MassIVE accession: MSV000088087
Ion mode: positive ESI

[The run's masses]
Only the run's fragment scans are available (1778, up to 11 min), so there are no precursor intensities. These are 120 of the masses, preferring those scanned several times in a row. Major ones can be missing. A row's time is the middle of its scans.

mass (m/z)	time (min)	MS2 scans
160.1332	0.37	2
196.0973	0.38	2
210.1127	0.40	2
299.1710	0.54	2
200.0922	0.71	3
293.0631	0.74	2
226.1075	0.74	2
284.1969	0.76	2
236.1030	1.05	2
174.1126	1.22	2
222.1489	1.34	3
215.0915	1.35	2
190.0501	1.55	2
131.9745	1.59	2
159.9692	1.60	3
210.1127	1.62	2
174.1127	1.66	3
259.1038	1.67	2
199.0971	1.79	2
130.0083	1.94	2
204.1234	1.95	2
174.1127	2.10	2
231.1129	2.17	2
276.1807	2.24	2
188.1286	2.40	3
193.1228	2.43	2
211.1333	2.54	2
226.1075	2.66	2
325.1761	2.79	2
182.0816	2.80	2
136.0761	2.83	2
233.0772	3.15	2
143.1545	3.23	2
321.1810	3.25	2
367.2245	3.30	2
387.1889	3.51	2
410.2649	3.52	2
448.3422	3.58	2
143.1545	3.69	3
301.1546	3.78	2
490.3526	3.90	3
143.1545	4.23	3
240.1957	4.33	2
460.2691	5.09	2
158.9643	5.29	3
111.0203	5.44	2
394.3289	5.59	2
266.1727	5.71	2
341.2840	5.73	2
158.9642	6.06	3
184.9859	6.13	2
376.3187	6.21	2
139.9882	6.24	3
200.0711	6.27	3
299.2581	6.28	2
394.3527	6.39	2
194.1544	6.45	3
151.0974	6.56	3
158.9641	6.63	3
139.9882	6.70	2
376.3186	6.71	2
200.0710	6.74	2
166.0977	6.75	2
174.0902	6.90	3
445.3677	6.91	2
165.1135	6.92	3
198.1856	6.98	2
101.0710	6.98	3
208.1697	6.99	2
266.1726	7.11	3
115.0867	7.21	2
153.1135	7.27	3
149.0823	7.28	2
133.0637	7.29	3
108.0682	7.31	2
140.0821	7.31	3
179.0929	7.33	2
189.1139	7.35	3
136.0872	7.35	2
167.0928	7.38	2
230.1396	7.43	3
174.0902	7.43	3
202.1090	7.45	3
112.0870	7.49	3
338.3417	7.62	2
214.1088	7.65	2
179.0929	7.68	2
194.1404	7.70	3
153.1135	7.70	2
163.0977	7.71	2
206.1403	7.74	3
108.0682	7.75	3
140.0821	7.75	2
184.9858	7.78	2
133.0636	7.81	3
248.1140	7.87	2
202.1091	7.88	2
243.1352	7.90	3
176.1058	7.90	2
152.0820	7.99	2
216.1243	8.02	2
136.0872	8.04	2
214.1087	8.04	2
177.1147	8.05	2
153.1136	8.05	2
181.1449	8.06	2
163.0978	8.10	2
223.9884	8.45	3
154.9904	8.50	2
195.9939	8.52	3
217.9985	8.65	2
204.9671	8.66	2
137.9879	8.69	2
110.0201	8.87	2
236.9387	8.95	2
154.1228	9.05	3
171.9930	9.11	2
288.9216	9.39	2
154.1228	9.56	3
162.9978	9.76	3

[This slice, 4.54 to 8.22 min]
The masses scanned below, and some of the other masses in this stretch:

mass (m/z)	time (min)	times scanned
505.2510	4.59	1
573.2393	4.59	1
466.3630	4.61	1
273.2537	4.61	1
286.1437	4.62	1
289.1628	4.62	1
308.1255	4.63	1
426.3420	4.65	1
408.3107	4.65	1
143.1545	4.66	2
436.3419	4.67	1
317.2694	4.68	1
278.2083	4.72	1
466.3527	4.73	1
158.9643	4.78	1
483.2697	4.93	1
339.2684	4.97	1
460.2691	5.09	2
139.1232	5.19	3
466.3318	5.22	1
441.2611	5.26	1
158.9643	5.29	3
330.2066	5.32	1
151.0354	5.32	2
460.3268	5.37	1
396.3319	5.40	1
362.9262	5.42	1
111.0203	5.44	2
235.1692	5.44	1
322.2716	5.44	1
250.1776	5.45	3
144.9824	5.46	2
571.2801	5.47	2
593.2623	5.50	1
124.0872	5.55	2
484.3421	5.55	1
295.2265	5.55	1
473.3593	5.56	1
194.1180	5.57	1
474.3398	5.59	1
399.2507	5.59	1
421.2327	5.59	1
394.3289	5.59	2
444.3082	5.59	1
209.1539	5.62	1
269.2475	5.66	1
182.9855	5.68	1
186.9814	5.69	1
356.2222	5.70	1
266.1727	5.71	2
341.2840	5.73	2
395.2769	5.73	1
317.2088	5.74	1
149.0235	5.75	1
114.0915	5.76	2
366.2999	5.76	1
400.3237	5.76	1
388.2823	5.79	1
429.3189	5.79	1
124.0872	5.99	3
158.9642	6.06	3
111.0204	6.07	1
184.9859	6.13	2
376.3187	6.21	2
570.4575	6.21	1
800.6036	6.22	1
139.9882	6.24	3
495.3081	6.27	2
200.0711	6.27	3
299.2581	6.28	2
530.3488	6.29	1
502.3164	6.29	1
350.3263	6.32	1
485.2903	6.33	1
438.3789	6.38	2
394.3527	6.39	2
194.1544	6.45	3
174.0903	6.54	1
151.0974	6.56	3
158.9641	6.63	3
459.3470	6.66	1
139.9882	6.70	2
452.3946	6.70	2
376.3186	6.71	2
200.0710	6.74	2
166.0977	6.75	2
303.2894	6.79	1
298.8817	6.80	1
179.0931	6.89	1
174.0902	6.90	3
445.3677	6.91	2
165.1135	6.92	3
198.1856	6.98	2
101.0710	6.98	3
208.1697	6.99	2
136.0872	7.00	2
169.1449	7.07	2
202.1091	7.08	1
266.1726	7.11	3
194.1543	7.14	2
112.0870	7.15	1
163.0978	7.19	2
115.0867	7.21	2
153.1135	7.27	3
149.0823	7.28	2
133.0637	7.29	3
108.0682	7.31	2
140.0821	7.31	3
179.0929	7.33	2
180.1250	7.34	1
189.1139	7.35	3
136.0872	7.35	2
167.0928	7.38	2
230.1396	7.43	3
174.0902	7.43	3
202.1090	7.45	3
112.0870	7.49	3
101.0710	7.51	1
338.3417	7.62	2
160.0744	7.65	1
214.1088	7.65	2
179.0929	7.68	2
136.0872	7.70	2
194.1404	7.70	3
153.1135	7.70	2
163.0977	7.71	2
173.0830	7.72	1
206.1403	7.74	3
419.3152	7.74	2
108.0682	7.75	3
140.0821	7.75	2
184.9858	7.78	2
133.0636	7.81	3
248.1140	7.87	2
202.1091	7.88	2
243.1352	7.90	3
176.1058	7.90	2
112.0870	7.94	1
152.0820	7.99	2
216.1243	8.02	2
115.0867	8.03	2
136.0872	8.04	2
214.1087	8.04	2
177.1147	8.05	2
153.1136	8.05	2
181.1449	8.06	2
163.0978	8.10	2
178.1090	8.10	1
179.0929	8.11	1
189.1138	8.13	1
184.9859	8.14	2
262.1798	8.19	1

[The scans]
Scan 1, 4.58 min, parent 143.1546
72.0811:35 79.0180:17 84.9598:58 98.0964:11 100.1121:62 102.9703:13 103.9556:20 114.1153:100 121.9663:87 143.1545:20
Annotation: Ion C8H19N2+, likely [M+H]+ of C8H18N2; structure open.

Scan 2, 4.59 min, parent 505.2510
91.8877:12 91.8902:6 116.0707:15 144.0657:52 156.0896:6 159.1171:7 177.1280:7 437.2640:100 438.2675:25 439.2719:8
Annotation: Fragments with one fitting formula: 159.1171 C12H15+, 144.0657 C6H10NO3+, 116.0707 C5H10NO2+. Formula: undetermined. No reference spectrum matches.

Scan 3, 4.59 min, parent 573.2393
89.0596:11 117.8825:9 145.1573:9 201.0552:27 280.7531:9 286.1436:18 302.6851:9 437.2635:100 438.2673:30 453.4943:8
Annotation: Ion C33H34FN2O6+, likely [M+H]+ of C33H33FN2O6; structure open. A better scan would help confirm this. (p = 0.92).
Fragment ions:
- 437.2635 = C32H34F+
- 286.1436 = C17H20NO3+

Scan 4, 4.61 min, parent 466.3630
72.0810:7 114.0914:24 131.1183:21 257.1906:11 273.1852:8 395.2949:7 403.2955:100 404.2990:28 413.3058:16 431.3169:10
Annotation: Fragments with one fitting formula: 131.1183 C6H15N2O+, 114.0914 C6H12NO+, 72.0810 C4H10N+. Formula: undetermined. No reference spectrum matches.

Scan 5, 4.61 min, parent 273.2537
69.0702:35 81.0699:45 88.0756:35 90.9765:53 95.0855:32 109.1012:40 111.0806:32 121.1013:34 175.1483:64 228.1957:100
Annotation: Composition C15H33N2O2+; not identified further. Another ion of the same compound would help confirm this. (p = 0.94).
Fragment ions:
- 228.1957 = C13H26NO2+
- 121.1013 = C9H13+
- 111.0806 = C7H11O+
- 109.1012 = C8H13+
- 95.0855 = C7H11+
- 88.0756 = C4H10NO+
- 81.0699 = C6H9+
- 69.0702 = C5H9+

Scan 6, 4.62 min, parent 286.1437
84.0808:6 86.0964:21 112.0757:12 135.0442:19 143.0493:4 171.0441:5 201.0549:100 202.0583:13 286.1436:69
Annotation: Putatively Piperine (C17H19NO3, [M+H]+): O=C(C=CC=Cc1ccc2c(c1)OCO2)N1CCCCC1. (Alkaloids and derivatives).
Fragment ions:
- 286.1436 = precursor
- 201.0549 = C12H9O3+
- 171.0441 = C11H7O2+
- 143.0493 = C10H7O+
- 135.0442 = C8H7O2+
- 112.0757 = C6H10NO+
- 86.0964 = C5H12N+
- 84.0808 = C5H10N+ tetrahydropyridinium (piperidine type)

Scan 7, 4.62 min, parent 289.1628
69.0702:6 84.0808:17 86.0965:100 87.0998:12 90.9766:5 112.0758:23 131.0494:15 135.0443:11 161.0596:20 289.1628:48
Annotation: [M+H]+ of C17H21NO3; a weak lead is Piperanine, O=C(C=CCCc1ccc2c(c1)OCO2)N1CCCCC1 or something close to it. The selected precursor is its M+1 isotope peak. (p = 0.56)

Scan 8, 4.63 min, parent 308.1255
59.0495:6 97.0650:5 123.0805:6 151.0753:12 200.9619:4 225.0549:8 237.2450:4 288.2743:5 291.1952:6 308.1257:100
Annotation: Appears at about the same time as scan 6, and together they fit one molecule, C17H19NO3, as [M+H]+ there and [M+Na]+ here. So this ion is probably C17H19NNaO3+.
Fragment ions:
- 308.1257 = precursor
- 225.0549 = C14H9O3+
- 151.0753 = C9H11O2+
- 123.0805 = C8H11O+
- 97.0650 = C6H9O+
- 59.0495 = C3H7O+
Chance of each structure for C17H19NO3 [M+Na]+:
- 2-(4-methoxyphenoxy)-N-(2-phenylethyl)acetamide, COc1ccc(OCC(=O)NCCc2ccccc2)cc1, p=0.34
- N-[(3,4-dimethoxyphenyl)methyl]-2-methylbenzamide, COc1ccc(CNC(=O)c2ccccc2C)cc1OC, p=0.13
- N-[(3,4-dimethoxyphenyl)methyl]-4-methylbenzamide, COc1ccc(CNC(=O)c2ccc(C)cc2)cc1OC, p=0.09
- 2-(3,4-dimethoxyphenyl)-N-(4-methylphenyl)acetamide, COc1ccc(CC(=O)Nc2ccc(C)cc2)cc1OC, p=0.04
- other, p=0.40

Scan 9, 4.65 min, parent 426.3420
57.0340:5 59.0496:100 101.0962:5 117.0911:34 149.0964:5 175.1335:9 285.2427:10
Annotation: Ion C21H48NO7+, likely [M+NH4]+ of C21H44O7; structure open. (p = 0.93). Class: Organooxygen compounds.
Fragment ions:
- 175.1335 = C9H19O3+
- 149.0964 = C10H13O+
- 117.0911 = C6H13O2+
- 101.0962 = C6H13O+
- 59.0496 = C3H7O+
- 57.0340 = C3H5O+
Chance of each structure for C21H44O7 [M+NH4]+:
- CC(O)COC(C)COC(C)COC(C)COC(C)COC(C)COC(C)C (in silico), p=0.13
- CC(C)OC(C)COC(C)COC(C)COC(C)COC(C)COC(C)CO, p=0.09
- CCCOC(C)COC(C)COC(C)COC(C)COC(C)COC(C)CO (in silico), p=0.03
- other, p=0.75

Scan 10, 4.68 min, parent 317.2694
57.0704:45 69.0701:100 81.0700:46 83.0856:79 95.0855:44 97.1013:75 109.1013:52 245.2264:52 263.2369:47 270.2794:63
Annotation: [M+H]+ of C18H36O4; probably 9,10-Dihydroxystearic acid, CCCCCCCCC(O)C(O)CCCCCCCC(=O)O or a near isomer. (p = 0.80). Class: Fatty Acyls.
Fragment ions:
- 263.2369 = C18H31O+
- 245.2264 = C18H29+
- 109.1013 = C8H13+
- 97.1013 = C7H13+
- 95.0855 = C7H11+
- 83.0856 = C6H11+
- 81.0700 = C6H9+
- 69.0701 = C5H9+
- 57.0704 = C4H9+

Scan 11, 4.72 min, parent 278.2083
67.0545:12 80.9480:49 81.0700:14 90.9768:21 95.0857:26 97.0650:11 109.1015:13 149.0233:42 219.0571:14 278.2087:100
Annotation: Fragments with one fitting formula: 109.1015 C8H13+, 97.0650 C6H9O+, 95.0857 C7H11+, 81.0700 C6H9+, 67.0545 C5H7+. Formula: undetermined. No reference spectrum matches.

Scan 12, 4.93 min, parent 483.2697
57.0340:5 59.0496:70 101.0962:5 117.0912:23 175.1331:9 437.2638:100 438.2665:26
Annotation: Best formula C24H38N2O8 as [M+H]+; not identified further.
Fragment ions:
- 437.2638 = C23H37N2O6+
- 175.1331 = C9H19O3+
- 117.0912 = C6H13O2+
- 101.0962 = C6H13O+
- 59.0496 = C3H7O+
- 57.0340 = C3H5O+

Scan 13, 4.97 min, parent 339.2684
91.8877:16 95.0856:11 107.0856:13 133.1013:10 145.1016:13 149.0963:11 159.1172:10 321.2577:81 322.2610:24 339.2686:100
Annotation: Ion formula probably C24H35O+. (p = 0.57).
Fragment ions:
- 339.2686 = precursor
- 321.2577 = C24H33+
- 159.1172 = C12H15+
- 149.0963 = C10H13O+
- 145.1016 = C11H13+
- 133.1013 = C10H13+
- 107.0856 = C8H11+
- 95.0856 = C7H11+

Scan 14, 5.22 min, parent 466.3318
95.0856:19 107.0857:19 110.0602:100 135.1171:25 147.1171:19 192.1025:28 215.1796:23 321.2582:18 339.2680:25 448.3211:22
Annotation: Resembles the [M+H]+ spectrum of a known compound (CC(CCC(=O)O)C1CCC2C3C(O)CC4CC(Nc5ccc(O)cc5)CCC4(C)C3CCC12C, m/z 484.3421); the precursor differs by -H2O. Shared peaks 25, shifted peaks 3. That gives C30H44NO3+. The scaffold is a hypothesis.
Fragment ions:
- 339.2680 = C24H35O+
- 321.2582 = C24H33+
- 215.1796 = C16H23+
- 147.1171 = C11H15+
- 135.1171 = C10H15+
- 110.0602 = C6H8NO+
- 107.0857 = C8H11+
- 95.0856 = C7H11+

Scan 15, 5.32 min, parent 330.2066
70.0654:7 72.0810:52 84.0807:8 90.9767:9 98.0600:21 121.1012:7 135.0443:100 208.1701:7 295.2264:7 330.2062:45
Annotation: Tentatively Piperamide-C9:1, O=C(CCCCCCC=Cc1ccc2c(c1)OCO2)N1CCCC1 (C20H27NO3, [M+H]+). (p = 0.64).
Fragment ions:
- 330.2062 = precursor
- 208.1701 = C13H22NO+
- 135.0443 = C8H7O2+
- 121.1012 = C9H13+
- 98.0600 = C5H8NO+
- 84.0807 = C5H10N+
- 72.0810 = C4H10N+
- 70.0654 = C4H8N+
Chance of each structure for C20H27NO3 [M+H]+:
- Piperamide-C9:1, O=C(CCCCCCC=Cc1ccc2c(c1)OCO2)N1CCCC1, p=0.64
- other, p=0.36

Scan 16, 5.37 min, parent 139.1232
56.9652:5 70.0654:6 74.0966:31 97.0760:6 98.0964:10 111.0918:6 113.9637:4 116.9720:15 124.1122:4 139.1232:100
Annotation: Ion formula probably C8H15N2+. The call may need more than this one scan. (p = 0.78).
Fragment ions:
- 139.1232 = precursor
- 111.0918 = C6H11N2+
- 98.0964 = C6H12N+
- 97.0760 = C5H9N2+
- 74.0966 = C4H12N+
- 70.0654 = C4H8N+

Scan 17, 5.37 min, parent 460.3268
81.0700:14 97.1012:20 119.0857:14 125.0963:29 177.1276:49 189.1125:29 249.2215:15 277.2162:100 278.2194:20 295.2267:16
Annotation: Ion formula probably C24H46NO7+. Another ion of the same compound would help confirm this. (p = 0.57).
Fragment ions:
- 295.2267 = C18H31O3+
- 249.2215 = C17H29O+
- 189.1125 = C9H17O4+
- 177.1276 = C12H17O+
- 125.0963 = C8H13O+
- 119.0857 = C9H11+
- 97.1012 = C7H13+
- 81.0700 = C6H9+

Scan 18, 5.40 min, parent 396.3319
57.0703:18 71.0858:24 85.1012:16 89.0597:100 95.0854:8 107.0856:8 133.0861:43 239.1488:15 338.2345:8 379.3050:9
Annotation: Ion C20H46NO6+, likely [M+NH4]+ of C20H42O6; structure open. (p = 0.95). Class: Organooxygen compounds.
Fragment ions:
- 379.3050 = C20H43O6+
- 239.1488 = C10H23O6+
- 133.0861 = C6H13O3+
- 107.0856 = C8H11+
- 95.0854 = C7H11+
- 89.0597 = C4H9O2+
- 85.1012 = C6H13+
- 71.0858 = C5H11+
- 57.0703 = C4H9+
Chance of each structure for C20H42O6 [M+NH4]+:
- 2-[2-[2-[2-(2-decoxyethoxy)ethoxy]ethoxy]ethoxy]ethanol, CCCCCCCCCCOCCOCCOCCOCCOCCO, p=0.52
- CCCCC(C)CCCCOCCOCCOCCOCCOCCO, p=0.06
- CCCCCCC(C)CCOCCOCCOCCOCCOCCO, p=0.05
- CC(C)CCCCCCCOCCOCCOCCOCCOCCO, p=0.04
- CCCCCC(C)CCCOCCOCCOCCOCCOCCO, p=0.04
- other, p=0.29

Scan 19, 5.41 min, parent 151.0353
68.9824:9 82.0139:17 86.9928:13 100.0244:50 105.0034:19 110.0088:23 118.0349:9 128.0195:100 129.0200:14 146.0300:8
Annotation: Likely magnesium adduct ion: MgC5H7N2O2+. (p = 0.79)

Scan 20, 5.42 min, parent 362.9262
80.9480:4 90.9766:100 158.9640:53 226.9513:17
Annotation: Reads as salt cluster ion. (p = 0.80)

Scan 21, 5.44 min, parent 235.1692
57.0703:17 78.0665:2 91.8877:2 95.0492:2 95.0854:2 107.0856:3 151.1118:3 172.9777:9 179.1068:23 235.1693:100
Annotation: [M+H]+ of C15H22O2, probably 3,5-Ditert-butyl-4-hydroxybenzaldehyde, CC(C)(C)c1cc(C=O)cc(C(C)(C)C)c1O. (p = 0.81).
Fragment ions:
- 235.1693 = precursor
- 179.1068 = C11H15O2+
- 151.1118 = C10H15O+
- 107.0856 = C8H11+
- 95.0854 = C7H11+
- 95.0492 = C6H7O+
- 57.0703 = C4H9+
Chance of each structure for C15H22O2 [M+H]+:
- 3,5-Ditert-butyl-4-hydroxybenzaldehyde, CC(C)(C)c1cc(C=O)cc(C(C)(C)C)c1O, p=0.81
- 3,5-Di-tert-butylsalicylaldehyde, CC(C)(C)c1cc(C=O)c(O)c(C(C)(C)C)c1, p=0.06
- other, p=0.13

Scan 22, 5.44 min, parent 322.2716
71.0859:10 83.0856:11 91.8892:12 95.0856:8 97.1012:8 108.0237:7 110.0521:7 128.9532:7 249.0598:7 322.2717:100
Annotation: Composition C18H37NNaO2+; not identified further. Another ion of the same compound would help confirm this.

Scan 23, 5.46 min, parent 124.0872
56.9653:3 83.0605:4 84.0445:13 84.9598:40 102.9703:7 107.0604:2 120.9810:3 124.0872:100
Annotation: Ion formula probably C6H10N3+. The call may need more than this one scan.

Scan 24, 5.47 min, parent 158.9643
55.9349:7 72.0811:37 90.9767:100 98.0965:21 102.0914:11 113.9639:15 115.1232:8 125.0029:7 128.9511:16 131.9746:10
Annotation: Reads as salt cluster ion. A better scan would help confirm this. (p = 0.78)

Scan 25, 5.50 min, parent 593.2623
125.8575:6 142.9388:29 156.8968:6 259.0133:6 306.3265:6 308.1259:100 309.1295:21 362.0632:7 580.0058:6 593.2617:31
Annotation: Composition C34H38N2NaO6+; not identified further. Another ion of the same compound would help confirm this. (p = 0.97).
Fragment ions:
- 593.2617 = precursor
- 362.0632 = C18H13NNaO6+
- 308.1259 = C17H19NNaO3+

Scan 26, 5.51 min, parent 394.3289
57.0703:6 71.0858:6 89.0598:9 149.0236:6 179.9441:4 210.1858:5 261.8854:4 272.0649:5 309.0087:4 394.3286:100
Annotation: Composition C22H45NNaO3+; not identified further. Another ion of the same compound would help confirm this.

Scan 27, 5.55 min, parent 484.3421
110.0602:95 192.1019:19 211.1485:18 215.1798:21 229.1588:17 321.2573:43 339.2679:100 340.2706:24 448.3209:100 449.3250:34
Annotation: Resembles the [M+H]+ spectrum of Phe-DCA (CC(CCC(=O)NC(Cc1ccccc1)C(=O)O)C1CCC2C3CCC4CC(O)CCC4(C)C3CC(O)C12C, m/z 540.3684); the precursor differs by -C3H4O. 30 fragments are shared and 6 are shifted. Ion C30H46NO4+, neutral C30H45NO4. The link is tentative.
Fragment ions:
- 448.3209 = C30H42NO2+
- 339.2679 = C24H35O+
- 321.2573 = C24H33+
- 229.1588 = C16H21O+
- 215.1798 = C16H23+
- 211.1485 = C16H19+
- 192.1019 = C11H14NO2+
- 110.0602 = C6H8NO+

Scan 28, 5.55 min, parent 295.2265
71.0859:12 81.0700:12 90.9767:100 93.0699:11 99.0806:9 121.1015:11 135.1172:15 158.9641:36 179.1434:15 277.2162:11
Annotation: Ion C18H31O3+, likely [M+H]+ of C18H30O3; structure open. Some main peaks are unassigned, so the spectrum may be mixed.

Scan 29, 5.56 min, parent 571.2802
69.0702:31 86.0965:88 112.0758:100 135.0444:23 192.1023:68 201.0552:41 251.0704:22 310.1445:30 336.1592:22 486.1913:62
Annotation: Ion C34H39N2O6+, likely [M+H]+ of C34H38N2O6; structure open. (p = 0.98).
Fragment ions:
- 486.1913 = C29H28NO6+
- 336.1592 = C21H22NO3+
- 310.1445 = C19H20NO3+
- 251.0704 = C16H11O3+
- 201.0552 = C12H9O3+
- 192.1023 = C11H14NO2+
- 135.0444 = C8H7O2+
- 112.0758 = C6H10NO+
- 86.0965 = C5H12N+
- 69.0702 = C5H9+
Chance of each structure for C34H38N2O6 [M+H]+:
- O=C(C1C=CC(c2ccc3c(c2)OCO3)C(C=Cc2ccc3c(c2)OCO3)C1C(=O)N1CCCCC1)N1CCCCC1, p=0.14
- O=C(C1C=CC(c2ccc3c(c2)OCO3)C(C(=O)N2CCCCC2)C1C=Cc1ccc2c(c1)OCO2)N1CCCCC1, p=0.05
- O=C(C=CC1C(C(=O)N2CCCCC2)C(C=Cc2ccc3c(c2)OCO3)C1c1ccc2c(c1)OCO2)N1CCCCC1, p=0.03
- O=C(C=CC1C(C(=O)N2CCCCC2)C=CC(c2ccc3c(c2)OCO3)C1c1ccc2c(c1)OCO2)N1CCCCC1, p=0.03
- other, p=0.75

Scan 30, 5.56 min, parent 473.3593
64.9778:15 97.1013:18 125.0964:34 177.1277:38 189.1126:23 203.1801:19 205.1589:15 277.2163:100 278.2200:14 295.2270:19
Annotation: Fragments with one fitting formula: 125.0964 C8H13O+, 97.1013 C7H13+. Formula: undetermined. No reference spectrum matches.

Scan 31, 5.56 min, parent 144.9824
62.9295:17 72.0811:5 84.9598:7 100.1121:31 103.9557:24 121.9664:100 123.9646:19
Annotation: Reads as inorganic or metal-containing ion. (p = 0.80)

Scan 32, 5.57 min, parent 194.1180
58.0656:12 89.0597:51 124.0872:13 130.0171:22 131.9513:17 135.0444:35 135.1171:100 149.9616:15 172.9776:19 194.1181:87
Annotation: Ion formula probably C11H16NO2+. A better scan would help confirm this. (p = 0.78).
Fragment ions:
- 194.1181 = precursor
- 135.1171 = C10H15+
- 135.0444 = C8H7O2+
- 58.0656 = C3H8N+
Chance of each structure:
- (3-carboxyphenyl)methyl-trimethylazanium, C[N+](C)(C)Cc1cccc(C(=O)O)c1 as [M]+, p=0.24
- (4-carboxyphenyl)methyl-trimethylazanium, C[N+](C)(C)Cc1ccc(C(=O)O)cc1 as [M]+, p=0.13
- 1,3-Benzodioxolylbutanamine, CCC(N)Cc1ccc2c(c1)OCO2 as [M+H]+, p=0.05
- other, p=0.58

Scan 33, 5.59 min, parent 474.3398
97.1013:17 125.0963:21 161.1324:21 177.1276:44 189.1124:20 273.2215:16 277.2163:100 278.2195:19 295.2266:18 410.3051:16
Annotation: Fragments with one fitting formula: 161.1324 C12H17+, 125.0963 C8H13O+, 97.1013 C7H13+. Formula: undetermined. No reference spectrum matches.

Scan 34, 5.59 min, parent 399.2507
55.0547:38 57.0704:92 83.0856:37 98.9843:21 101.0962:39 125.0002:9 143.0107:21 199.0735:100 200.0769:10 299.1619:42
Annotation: [M+H]+ of C18H39O7P: Tri(butoxyethyl)phosphate, CCCCOCCOP(=O)(OCCOCCCC)OCCOCCCC. (p = 0.95).
Fragment ions:
- 299.1619 = C12H28O6P+
- 199.0735 = C6H16O5P+
- 143.0107 = C2H8O5P+
- 125.0002 = C2H6O4P+
- 101.0962 = C6H13O+
- 98.9843 = H4O4P+
- 83.0856 = C6H11+
- 57.0704 = C4H9+
- 55.0547 = C4H7+
Chance of each structure for C18H39O7P [M+H]+:
- Tri(butoxyethyl)phosphate, CCCCOCCOP(=O)(OCCOCCCC)OCCOCCCC, p=0.95
- other, p=0.05

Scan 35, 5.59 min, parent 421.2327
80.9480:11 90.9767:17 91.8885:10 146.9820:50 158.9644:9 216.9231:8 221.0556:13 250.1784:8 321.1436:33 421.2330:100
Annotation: Appears at about the same time as scan 34, and the two masses fit one molecule, C18H39O7P, as [M+H]+ there and [M+Na]+ here. Tentatively Tri(butoxyethyl)phosphate, CCCCOCCOP(=O)(OCCOCCCC)OCCOCCCC (C18H39O7P, [M+Na]+). (p = 0.58). Class: Organic phosphoric acids and derivatives. A better scan would help confirm this.
Fragment ions:
- 421.2330 = precursor
- 321.1436 = C12H27NaO6P+
- 221.0556 = C6H15NaO5P+
- 146.9820 = C2H5NaO4P+
Chance of each structure for C18H39O7P [M+Na]+:
- Tri(butoxyethyl)phosphate, CCCCOCCOP(=O)(OCCOCCCC)OCCOCCCC, p=0.58
- tris(6-hydroxyhexyl) phosphate, O=P(OCCCCCCO)(OCCCCCCO)OCCCCCCO, p=0.09
- tris[2-(2-methylpropoxy)ethyl] phosphate, CC(C)COCCOP(=O)(OCCOCC(C)C)OCCOCC(C)C, p=0.04
- other, p=0.29

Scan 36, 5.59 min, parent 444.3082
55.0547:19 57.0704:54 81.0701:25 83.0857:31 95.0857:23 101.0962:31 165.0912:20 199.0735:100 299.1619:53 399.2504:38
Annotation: Ion C20H47NO7P+, likely [M+NH4]+ of C20H43O7P; structure open. A better scan would help confirm this. (p = 0.82).
Fragment ions:
- 399.2504 = C18H40O7P+
- 299.1619 = C12H28O6P+
- 199.0735 = C6H16O5P+
- 165.0912 = C10H13O2+
- 101.0962 = C6H13O+
- 95.0857 = C7H11+
- 83.0857 = C6H11+
- 81.0701 = C6H9+
- 57.0704 = C4H9+
- 55.0547 = C4H7+

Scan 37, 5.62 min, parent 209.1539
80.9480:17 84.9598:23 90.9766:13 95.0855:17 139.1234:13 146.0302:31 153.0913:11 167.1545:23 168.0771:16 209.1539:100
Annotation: Losses from the precursor: C4H8 to 153.0913. Fragments with one fitting formula: 167.1545 C10H19N2+, 153.0913 C9H13O2+, 139.1234 C8H15N2+, 95.0855 C7H11+. Formula: undetermined. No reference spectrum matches.

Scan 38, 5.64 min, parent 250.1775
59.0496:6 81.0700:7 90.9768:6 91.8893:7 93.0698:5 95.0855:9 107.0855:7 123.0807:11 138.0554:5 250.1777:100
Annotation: Composition C13H25NNaO2+; not identified further. Another ion of the same compound would help confirm this.

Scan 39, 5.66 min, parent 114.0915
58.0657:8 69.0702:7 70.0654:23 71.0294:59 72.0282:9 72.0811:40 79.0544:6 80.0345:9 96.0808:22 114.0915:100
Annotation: Ion C6H12NO+, likely [M+H]+ of C6H11NO; structure open. (p = 0.72).
Fragment ions:
- 114.0915 = precursor
- 96.0808 = C6H10N+
- 79.0544 = C6H7+
- 72.0811 = C4H10N+
- 70.0654 = C4H8N+
- 69.0702 = C5H9+
- 58.0657 = C3H8N+

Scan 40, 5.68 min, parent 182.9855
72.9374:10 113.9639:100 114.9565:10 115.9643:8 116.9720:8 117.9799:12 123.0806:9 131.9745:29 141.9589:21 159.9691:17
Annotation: Reads as inorganic or metal-containing ion. (p = 0.80)

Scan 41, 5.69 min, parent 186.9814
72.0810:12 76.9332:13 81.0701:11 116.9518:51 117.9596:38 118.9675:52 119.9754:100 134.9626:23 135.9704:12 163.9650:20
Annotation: Reads as inorganic or metal-containing ion. (p = 0.80)

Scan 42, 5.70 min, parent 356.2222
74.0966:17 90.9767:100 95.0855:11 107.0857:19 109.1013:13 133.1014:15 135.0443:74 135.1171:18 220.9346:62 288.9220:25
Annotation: Composition C22H30NO3+; not identified further. A better scan would help confirm this. Some main peaks are unassigned, so the spectrum may be mixed.

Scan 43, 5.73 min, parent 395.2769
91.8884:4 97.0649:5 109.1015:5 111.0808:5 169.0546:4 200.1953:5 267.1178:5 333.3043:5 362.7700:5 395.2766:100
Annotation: Ion formula probably C21H40NaO5+. Another ion of the same compound would help confirm this.

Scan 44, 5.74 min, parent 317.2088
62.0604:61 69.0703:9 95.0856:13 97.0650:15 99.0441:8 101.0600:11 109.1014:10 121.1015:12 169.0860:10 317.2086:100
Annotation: Ion C18H30NaO3+, likely [M+Na]+ of C18H30O3; structure open. A better scan would help confirm this. (p = 0.82).
Fragment ions:
- 317.2086 = precursor
- 169.0860 = C9H13O3+
- 121.1015 = C9H13+
- 109.1014 = C8H13+
- 101.0600 = C5H9O2+
- 99.0441 = C5H7O2+
- 97.0650 = C6H9O+
- 95.0856 = C7H11+
- 69.0703 = C5H9+

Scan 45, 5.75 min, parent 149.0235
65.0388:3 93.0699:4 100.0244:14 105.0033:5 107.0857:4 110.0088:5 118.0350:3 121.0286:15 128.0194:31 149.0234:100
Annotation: Composition C8H5O3+; not identified further. A better scan would help confirm this.

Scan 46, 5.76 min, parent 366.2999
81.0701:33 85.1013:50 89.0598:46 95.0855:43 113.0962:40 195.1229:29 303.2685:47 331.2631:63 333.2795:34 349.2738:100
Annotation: Composition C22H40NO3+; not identified further. (p = 1.00).
Fragment ions:
- 349.2738 = C22H37O3+
- 331.2631 = C22H35O2+
- 303.2685 = C21H35O+
- 113.0962 = C7H13O+
- 95.0855 = C7H11+
- 85.1013 = C6H13+
- 81.0701 = C6H9+

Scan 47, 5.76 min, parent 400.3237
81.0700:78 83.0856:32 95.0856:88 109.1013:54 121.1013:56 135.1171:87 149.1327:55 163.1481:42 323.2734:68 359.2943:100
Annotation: Fragments with one fitting formula: 163.1481 C12H19+, 149.1327 C11H17+, 135.1171 C10H15+, 121.1013 C9H13+, 109.1013 C8H13+, 95.0856 C7H11+, 83.0856 C6H11+, 81.0700 C6H9+. Formula: undetermined. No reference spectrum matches.

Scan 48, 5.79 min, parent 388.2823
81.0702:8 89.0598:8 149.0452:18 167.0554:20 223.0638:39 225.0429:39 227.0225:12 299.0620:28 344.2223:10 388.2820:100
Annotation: Fragments with one fitting formula: 89.0598 C4H9O2+, 81.0702 C6H9+. Formula: undetermined. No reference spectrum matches.

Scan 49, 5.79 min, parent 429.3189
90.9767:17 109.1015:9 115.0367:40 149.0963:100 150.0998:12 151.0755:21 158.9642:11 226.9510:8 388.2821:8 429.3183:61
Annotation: Ion C22H46NaO6+, likely [M+Na]+ of C22H46O6; structure open. A better scan would help confirm this. (p = 0.72).
Fragment ions:
- 429.3183 = precursor
- 151.0755 = C9H11O2+
- 149.0963 = C10H13O+
- 115.0367 = C3H8NaO3+
- 109.1015 = C8H13+

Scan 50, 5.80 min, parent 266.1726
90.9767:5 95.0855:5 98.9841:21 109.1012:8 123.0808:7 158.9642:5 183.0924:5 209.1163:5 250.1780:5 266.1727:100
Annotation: Composition C13H25NNaO3+; not identified further. Another ion of the same compound would help confirm this.

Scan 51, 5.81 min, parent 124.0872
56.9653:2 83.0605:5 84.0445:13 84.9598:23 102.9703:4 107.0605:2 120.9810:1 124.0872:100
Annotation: Ion formula probably C6H10N3+. The call may need more than this one scan.

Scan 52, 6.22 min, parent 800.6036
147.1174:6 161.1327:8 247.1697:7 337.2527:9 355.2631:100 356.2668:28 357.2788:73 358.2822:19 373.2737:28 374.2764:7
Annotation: Ion formula probably C48H82NO8+. (p = 0.61).
Fragment ions:
- 373.2737 = C24H37O3+
- 357.2788 = C24H37O2+
- 355.2631 = C24H35O2+
- 337.2527 = C24H33O+
- 247.1697 = C16H23O2+
- 161.1327 = C12H17+
- 147.1174 = C11H15+
Chance of each structure for C48H78O8 [M+NH4]+:
- CC(CCC(=O)O)C1CCC2C3C(O)CC4CC(OC(=O)CCC(C)C5CCC6C7C(O)CC8CC(O)CCC8(C)C7CC(O)C56C)CCC4(C)C3CCC12C, p=0.24
- CC(CCC(=O)OC1CCC2(C)C(C1)CC(O)C1C2CC(O)C2(C)C(C(C)CCC(=O)O)CCC12)C1CCC2C3CCC4CC(O)CCC4(C)C3CC(O)C12C, p=0.16
- CC(CCC(=O)OC1CCC2(C)C(C1)CC(O)C1C2CC(O)C2(C)C(C(C)CCC(=O)O)CCC12)C1CCC2C3C(O)CC4CC(O)CCC4(C)C3CCC12C, p=0.15
- other, p=0.45

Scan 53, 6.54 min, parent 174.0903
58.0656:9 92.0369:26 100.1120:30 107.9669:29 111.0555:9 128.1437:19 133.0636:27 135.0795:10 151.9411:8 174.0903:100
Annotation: Fragments with one fitting formula: 100.1120 C6H14N+, 58.0656 C3H8N+. Formula: undetermined. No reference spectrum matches.

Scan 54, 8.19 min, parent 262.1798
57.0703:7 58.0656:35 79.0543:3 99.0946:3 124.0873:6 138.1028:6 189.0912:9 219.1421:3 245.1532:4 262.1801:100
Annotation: Composition C16H24NO2+; not identified further. (p = 1.00).
Fragment ions:
- 262.1801 = precursor
- 245.1532 = C16H21O2+
- 189.0912 = C12H13O2+
- 79.0543 = C6H7+
- 58.0656 = C3H8N+
- 57.0703 = C4H9+

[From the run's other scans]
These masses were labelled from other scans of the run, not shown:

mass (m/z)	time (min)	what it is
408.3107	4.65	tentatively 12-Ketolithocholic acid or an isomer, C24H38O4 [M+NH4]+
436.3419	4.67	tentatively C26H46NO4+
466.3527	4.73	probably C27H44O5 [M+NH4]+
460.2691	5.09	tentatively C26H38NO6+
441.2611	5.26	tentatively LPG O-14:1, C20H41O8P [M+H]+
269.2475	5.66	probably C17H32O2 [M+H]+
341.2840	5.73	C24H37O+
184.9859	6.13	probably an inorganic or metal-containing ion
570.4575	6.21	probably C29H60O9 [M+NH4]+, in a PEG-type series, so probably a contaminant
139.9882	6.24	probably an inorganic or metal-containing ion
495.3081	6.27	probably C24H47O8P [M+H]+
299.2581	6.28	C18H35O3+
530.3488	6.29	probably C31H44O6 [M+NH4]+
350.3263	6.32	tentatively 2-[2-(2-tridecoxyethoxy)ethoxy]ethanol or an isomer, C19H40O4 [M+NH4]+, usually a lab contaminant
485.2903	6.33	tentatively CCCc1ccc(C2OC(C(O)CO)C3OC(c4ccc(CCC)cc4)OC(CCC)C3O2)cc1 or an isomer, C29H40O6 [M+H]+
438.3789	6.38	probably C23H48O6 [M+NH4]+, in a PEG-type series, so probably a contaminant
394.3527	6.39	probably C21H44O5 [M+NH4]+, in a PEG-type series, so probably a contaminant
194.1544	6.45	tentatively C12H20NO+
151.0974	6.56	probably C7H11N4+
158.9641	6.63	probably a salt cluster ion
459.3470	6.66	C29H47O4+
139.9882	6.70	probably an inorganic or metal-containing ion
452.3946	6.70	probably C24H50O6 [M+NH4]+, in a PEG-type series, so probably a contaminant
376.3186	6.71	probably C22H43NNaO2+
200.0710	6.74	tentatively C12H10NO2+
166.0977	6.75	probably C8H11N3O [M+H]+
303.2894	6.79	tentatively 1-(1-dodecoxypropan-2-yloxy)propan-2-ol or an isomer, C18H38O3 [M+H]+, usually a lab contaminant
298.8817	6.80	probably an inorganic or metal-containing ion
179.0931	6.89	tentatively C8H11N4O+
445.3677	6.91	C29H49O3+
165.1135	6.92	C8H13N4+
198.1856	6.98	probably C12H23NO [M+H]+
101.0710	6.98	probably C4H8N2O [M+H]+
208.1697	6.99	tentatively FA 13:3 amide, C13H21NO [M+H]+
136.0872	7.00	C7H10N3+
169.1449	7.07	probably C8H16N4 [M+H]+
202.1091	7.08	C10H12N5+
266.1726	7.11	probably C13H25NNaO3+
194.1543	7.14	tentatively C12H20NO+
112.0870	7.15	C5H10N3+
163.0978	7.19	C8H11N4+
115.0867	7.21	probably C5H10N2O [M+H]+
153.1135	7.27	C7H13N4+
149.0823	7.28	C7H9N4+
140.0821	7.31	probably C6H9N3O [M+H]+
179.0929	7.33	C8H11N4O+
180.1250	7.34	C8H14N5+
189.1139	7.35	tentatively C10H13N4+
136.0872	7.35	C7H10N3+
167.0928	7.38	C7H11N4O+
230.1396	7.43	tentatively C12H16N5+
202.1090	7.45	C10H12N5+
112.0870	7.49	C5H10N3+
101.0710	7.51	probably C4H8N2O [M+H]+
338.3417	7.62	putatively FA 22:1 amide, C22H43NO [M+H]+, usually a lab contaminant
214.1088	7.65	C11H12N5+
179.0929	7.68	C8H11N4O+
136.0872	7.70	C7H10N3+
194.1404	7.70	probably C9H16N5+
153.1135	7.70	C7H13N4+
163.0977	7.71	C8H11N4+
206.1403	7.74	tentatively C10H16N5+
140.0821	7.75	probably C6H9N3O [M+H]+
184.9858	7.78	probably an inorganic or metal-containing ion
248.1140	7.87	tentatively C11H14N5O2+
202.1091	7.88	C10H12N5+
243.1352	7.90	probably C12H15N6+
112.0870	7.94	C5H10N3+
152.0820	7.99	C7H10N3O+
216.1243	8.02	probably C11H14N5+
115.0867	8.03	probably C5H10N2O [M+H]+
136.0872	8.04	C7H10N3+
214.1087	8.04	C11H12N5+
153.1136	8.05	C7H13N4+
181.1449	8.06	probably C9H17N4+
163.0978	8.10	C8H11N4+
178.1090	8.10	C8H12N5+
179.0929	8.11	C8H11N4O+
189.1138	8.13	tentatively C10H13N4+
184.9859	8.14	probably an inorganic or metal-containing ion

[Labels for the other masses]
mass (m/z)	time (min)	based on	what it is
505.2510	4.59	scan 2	not assigned
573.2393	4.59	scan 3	probably C33H33FN2O6 [M+H]+
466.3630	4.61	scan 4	not assigned
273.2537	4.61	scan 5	probably C15H33N2O2+
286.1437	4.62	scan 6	putatively Piperine, C17H19NO3 [M+H]+
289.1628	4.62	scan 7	perhaps an isotope peak of C17H22NO3+
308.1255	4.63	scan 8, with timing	probably [M+Na]+ of the molecule that gives 286.1437 (putatively Piperine)
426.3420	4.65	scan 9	probably C21H44O7 [M+NH4]+
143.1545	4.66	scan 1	probably C8H18N2 [M+H]+
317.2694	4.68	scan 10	likely 9,10-Dihydroxystearic acid or an isomer, C18H36O4 [M+H]+
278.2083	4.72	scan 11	not assigned
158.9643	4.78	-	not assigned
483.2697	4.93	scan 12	probably C24H38N2O8 [M+H]+
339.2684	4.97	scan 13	tentatively C24H35O+
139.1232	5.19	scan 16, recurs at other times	tentatively C8H15N2+ (perhaps background, or a peak's tail)
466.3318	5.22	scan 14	C30H44NO3+
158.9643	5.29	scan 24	probably a salt cluster ion
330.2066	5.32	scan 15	tentatively Piperamide-C9:1, C20H27NO3 [M+H]+
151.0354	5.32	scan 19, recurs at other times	probably a magnesium adduct ion (perhaps background, or a peak's tail)
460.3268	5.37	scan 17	tentatively C24H46NO7+
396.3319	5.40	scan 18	probably C20H42O6 [M+NH4]+
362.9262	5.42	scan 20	probably a salt cluster ion
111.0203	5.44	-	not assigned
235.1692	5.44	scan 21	likely 3,5-Ditert-butyl-4-hydroxybenzaldehyde, C15H22O2 [M+H]+, usually a lab contaminant
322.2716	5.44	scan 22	probably C18H37NNaO2+
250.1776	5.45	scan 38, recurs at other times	probably C13H25NNaO2+ (perhaps background, or a peak's tail)
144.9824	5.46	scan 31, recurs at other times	probably an inorganic or metal-containing ion (perhaps background, or a peak's tail)
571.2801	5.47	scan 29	probably C34H38N2O6 [M+H]+
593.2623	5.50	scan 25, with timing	probably [M+Na]+ of the molecule that gives 571.2801 (C34H38N2O6)
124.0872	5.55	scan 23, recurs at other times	tentatively C6H10N3+ (perhaps background, or a peak's tail)
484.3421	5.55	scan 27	probably C30H45NO4 [M+H]+
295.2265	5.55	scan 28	probably C18H30O3 [M+H]+ (the spectrum may be mixed)
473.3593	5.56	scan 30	not assigned
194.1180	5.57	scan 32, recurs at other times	tentatively C11H16NO2+ (perhaps background, or a peak's tail)
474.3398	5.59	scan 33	not assigned
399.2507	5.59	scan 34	Tri(butoxyethyl)phosphate, C18H39O7P [M+H]+, usually a lab contaminant
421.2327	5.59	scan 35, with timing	probably [M+Na]+ of the molecule that gives 399.2507 (Tri(butoxyethyl)phosphate), usually a lab contaminant
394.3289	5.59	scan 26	probably C22H45NNaO3+
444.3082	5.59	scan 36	probably C20H43O7P [M+NH4]+
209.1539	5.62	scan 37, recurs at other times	not assigned (perhaps background, or a peak's tail)
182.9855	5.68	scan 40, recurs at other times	probably an inorganic or metal-containing ion (perhaps background, or a peak's tail)
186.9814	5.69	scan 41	probably an inorganic or metal-containing ion
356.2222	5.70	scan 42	probably C22H30NO3+ (the spectrum may be mixed)
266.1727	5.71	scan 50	probably C13H25NNaO3+
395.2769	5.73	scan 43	tentatively C21H40NaO5+
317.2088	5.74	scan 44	probably C18H30O3 [M+Na]+
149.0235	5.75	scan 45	probably C8H5O3+
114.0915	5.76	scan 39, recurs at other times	probably C6H11NO [M+H]+ (perhaps background, or a peak's tail)
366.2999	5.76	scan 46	C22H40NO3+
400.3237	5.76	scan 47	not assigned
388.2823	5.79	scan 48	not assigned
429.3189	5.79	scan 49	probably C22H46O6 [M+Na]+
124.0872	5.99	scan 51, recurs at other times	tentatively C6H10N3+ (perhaps background, or a peak's tail)
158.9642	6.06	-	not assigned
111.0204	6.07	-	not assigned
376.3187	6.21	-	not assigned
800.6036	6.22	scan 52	tentatively C48H82NO8+
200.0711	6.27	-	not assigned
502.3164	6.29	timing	probably [M+NH4]+ of the molecule that gives 485.2903 (C29H40O6)
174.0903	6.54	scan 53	not assigned
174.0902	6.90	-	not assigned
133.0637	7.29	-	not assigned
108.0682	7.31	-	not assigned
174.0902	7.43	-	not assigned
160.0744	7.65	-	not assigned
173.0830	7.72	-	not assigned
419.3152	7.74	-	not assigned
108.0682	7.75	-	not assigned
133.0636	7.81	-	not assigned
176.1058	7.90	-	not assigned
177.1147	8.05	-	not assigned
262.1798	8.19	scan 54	C16H24NO2+

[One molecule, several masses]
- At 4.62 min, 2 masses probably come from one molecule, putatively Piperine (C17H19NO3): 286.1437 [M+H]+ and 308.1255 [M+Na]+.
- At 5.47 min, 2 masses probably come from one molecule, C34H38N2O6: 571.2801 [M+H]+ and 593.2623 [M+Na]+.
- At 5.59 min, 2 masses probably come from one molecule, Tri(butoxyethyl)phosphate (C18H39O7P), usually a lab contaminant: 399.2507 [M+H]+ and 421.2327 [M+Na]+.
- At 6.33 min, 2 masses probably come from one molecule, tentatively CCCc1ccc(C2OC(C(O)CO)C3OC(c4ccc(CCC)cc4)OC(CCC)C3O2)cc1 or an isomer (C29H40O6): 485.2903 [M+H]+ and 502.3164 [M+NH4]+.